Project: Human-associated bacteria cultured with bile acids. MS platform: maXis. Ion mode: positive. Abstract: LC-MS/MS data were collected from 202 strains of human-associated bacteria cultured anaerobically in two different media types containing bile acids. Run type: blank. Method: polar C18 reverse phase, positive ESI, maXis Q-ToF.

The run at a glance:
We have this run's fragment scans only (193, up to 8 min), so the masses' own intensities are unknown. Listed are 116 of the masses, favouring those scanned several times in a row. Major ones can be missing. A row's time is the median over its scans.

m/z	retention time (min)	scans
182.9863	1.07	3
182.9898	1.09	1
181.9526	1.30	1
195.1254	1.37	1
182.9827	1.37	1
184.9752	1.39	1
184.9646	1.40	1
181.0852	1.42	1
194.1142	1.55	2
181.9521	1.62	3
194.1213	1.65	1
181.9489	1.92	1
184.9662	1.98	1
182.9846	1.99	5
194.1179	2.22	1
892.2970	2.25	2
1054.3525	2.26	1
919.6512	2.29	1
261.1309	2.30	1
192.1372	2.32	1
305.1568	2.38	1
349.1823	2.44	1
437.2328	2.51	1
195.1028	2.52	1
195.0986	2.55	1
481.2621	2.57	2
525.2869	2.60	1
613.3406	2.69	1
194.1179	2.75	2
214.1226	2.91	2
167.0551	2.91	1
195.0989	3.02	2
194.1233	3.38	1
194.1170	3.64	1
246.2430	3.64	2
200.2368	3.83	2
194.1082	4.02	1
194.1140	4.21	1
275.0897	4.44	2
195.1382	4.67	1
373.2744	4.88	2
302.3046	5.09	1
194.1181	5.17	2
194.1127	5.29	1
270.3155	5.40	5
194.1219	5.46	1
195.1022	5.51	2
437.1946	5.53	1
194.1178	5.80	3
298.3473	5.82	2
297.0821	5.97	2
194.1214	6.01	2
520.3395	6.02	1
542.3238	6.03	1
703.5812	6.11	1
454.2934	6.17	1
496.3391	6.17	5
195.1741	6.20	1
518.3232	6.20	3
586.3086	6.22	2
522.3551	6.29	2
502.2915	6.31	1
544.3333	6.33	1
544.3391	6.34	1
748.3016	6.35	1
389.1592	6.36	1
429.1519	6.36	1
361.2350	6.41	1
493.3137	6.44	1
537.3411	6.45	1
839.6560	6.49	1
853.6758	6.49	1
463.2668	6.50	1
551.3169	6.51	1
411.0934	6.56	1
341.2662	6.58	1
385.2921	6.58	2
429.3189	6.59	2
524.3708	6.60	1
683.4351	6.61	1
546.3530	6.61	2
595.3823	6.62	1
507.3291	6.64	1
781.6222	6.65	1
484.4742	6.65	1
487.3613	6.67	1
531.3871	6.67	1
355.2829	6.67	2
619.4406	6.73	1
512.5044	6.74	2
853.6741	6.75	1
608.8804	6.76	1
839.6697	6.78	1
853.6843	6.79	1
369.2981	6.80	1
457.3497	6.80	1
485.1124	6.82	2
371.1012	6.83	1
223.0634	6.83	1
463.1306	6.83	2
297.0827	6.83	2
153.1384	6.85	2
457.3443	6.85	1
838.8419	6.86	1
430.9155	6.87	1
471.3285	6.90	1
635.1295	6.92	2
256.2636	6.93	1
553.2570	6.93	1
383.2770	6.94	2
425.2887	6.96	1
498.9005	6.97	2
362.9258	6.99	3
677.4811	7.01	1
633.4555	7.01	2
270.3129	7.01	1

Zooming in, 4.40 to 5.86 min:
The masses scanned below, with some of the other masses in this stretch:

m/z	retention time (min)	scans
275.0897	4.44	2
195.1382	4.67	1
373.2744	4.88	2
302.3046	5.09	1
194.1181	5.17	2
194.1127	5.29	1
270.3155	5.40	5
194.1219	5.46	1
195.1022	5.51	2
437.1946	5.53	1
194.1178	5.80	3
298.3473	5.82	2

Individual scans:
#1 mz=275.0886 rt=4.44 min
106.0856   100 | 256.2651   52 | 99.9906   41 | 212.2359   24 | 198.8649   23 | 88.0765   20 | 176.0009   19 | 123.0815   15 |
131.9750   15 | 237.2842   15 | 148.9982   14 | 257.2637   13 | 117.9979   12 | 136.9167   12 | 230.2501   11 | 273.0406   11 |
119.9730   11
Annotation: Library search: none. No formula scored well. By mass alone: 106.0856 C4H12NO2+, 88.0765 C4H10NO+.

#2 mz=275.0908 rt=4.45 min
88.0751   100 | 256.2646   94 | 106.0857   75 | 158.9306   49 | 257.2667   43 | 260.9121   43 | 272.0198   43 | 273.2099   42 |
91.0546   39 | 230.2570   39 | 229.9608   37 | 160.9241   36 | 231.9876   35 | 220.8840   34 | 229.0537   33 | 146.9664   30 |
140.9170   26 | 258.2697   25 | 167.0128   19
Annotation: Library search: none. No formula scored well. By mass alone: 106.0857 C4H12NO2+, 91.0546 C7H7+, 88.0751 C4H10NO+. Commonly read as 91.0546 (benzyl or tropylium), though other structures fit.

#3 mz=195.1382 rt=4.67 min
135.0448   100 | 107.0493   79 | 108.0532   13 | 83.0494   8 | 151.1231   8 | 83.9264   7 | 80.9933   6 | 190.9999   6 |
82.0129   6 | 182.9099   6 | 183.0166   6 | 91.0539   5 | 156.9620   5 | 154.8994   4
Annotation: Ion formula probably C12H19O2+. A better scan would help confirm this. Much of the strong signal is not assigned to this ion.

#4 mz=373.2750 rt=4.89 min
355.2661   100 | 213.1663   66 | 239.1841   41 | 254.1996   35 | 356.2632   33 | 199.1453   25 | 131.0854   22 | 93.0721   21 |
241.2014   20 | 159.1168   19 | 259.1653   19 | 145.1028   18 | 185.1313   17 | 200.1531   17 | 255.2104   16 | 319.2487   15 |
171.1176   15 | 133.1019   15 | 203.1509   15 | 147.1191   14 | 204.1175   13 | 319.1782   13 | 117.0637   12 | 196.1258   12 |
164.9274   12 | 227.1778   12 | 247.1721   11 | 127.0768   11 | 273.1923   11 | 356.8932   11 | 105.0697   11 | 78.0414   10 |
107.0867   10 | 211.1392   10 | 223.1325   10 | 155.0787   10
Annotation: The ion is C24H37O3+. Much of the strong signal is not assigned to this ion.

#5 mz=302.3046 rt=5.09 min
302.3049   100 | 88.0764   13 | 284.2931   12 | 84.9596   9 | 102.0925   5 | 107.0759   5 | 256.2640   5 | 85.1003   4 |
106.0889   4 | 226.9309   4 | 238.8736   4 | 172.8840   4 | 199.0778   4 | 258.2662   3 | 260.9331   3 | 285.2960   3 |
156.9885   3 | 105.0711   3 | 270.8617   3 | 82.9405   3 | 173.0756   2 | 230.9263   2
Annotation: The ion is C18H40NO2+.

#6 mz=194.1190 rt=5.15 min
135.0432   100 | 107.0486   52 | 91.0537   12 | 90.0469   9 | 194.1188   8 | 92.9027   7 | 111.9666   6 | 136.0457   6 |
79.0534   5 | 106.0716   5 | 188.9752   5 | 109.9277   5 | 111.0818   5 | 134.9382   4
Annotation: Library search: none. No formula scored well.

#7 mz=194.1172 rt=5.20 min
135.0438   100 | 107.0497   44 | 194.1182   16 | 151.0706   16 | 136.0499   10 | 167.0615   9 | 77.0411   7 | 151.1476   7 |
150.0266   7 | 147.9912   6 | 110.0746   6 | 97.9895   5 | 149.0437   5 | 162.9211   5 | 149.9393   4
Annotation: The ion is C11H16NO2+. A better scan would help confirm this. Confidence 0.98.
Peaks:
  107.0497 = C7H7O+ (C4H9NO lost)
  135.0438 = C8H7O2+ (C3H9N lost)
  194.1182 = C11H16NO2+ precursor

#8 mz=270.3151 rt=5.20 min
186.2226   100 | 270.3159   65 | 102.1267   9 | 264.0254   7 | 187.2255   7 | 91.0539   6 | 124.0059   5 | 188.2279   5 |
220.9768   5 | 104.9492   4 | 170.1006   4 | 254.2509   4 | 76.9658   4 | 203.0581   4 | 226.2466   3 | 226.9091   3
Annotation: The ion is C18H40N+. Confidence 0.97. Class: Organonitrogen compounds. A better scan would help confirm this.
Peaks:
  102.1267 = C6H16N+ (C12H24 lost)
  186.2226 = C12H28N+ (C6H12 lost)
  270.3159 = C18H40N+ precursor

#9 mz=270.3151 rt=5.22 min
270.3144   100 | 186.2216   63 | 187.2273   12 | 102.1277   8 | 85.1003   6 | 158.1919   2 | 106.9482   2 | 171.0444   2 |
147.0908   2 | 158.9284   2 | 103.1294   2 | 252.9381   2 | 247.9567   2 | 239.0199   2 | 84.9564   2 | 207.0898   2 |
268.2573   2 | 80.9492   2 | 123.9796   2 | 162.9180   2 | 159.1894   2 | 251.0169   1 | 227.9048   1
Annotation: The ion is C18H40N+. Confidence 0.91. Class: Organonitrogen compounds. A better scan would help confirm this.
Peaks:
  85.1003 = C6H13+ (C12H27N lost)
  102.1277 = C6H16N+ (C12H24 lost)
  186.2216 = C12H28N+ (C6H12 lost)
  270.3144 = C18H40N+ precursor

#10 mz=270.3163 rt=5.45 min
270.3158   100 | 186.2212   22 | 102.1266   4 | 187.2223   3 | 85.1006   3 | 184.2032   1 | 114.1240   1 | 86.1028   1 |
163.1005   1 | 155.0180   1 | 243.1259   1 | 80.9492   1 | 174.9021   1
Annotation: The ion is C18H40N+. Confidence 0.97. Class: Organonitrogen compounds. A better scan would help confirm this.
Peaks:
  85.1006 = C6H13+ (C12H27N lost)
  186.2212 = C12H28N+ (C6H12 lost)
  270.3158 = C18H40N+ precursor

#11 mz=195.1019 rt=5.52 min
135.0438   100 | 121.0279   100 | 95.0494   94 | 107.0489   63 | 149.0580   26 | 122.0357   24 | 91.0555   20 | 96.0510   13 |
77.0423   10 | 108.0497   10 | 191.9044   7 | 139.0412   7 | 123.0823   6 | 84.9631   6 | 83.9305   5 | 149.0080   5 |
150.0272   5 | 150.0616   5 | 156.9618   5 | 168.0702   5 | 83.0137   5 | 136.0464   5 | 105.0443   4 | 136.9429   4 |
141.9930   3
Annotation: C11H15O3+; most likely C11H14O3 as [M+H]+. No structure assigned. A better scan would help confirm this. Confidence 0.75.
Peaks:
  83.0137 = C4H3O2+ (C7H12O lost)
  95.0494 = C6H7O+ (C5H8O2 lost)
  107.0489 = C7H7O+ (C4H8O2 lost)
  121.0279 = C7H5O2+ (C4H10O lost)
  122.0357 = C7H6O2+•
  135.0438 = C8H7O2+ (C3H8O lost)

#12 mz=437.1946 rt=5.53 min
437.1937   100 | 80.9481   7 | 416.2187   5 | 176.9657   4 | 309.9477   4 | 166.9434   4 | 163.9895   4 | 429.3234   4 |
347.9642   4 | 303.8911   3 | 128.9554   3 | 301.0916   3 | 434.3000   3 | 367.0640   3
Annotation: Ion formula probably C24H30NaO6+. A better scan would help confirm this.

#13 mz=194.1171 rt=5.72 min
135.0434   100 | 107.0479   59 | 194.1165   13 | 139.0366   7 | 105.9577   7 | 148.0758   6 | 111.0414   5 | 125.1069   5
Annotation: Ion formula probably C11H16NO2+. Confidence 0.86.
Peaks:
  135.0434 = C8H7O2+ (C3H9N lost)
  148.0758 = C9H10NO+ (C2H6O lost)
  194.1165 = C11H16NO2+ precursor

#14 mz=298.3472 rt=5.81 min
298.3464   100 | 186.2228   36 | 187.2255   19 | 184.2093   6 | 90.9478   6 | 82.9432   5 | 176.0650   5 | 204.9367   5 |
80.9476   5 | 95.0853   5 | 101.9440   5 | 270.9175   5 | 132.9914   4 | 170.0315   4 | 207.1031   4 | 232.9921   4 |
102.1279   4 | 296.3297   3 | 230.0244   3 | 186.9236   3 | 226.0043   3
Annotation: Ion formula probably C20H44N+.

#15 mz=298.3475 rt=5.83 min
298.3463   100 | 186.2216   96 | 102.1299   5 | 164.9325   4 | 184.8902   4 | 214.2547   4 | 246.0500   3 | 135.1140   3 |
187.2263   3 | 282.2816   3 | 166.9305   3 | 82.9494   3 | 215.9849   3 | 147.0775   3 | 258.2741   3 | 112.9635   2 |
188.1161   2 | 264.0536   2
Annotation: The ion is C20H44N+. A better scan would help confirm this. Confidence 0.96.
Peaks:
  186.2216 = C12H28N+ (C8H16 lost)
  298.3463 = C20H44N+ precursor

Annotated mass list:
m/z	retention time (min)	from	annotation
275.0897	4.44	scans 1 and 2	unassigned
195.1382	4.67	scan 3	tentatively C12H19O2+ (the spectrum may be mixed)
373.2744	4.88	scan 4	probably C24H37O3+ (the spectrum may be mixed)
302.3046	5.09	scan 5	probably C18H40NO2+
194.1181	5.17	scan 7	probably C11H16NO2+
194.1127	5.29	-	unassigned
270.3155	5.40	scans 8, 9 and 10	probably C18H40N+
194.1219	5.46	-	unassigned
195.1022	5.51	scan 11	probably C11H14O3 [M+H]+
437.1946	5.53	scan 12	tentatively C24H30NaO6+
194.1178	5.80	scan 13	tentatively C11H16NO2+
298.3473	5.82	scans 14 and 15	tentatively C20H44N+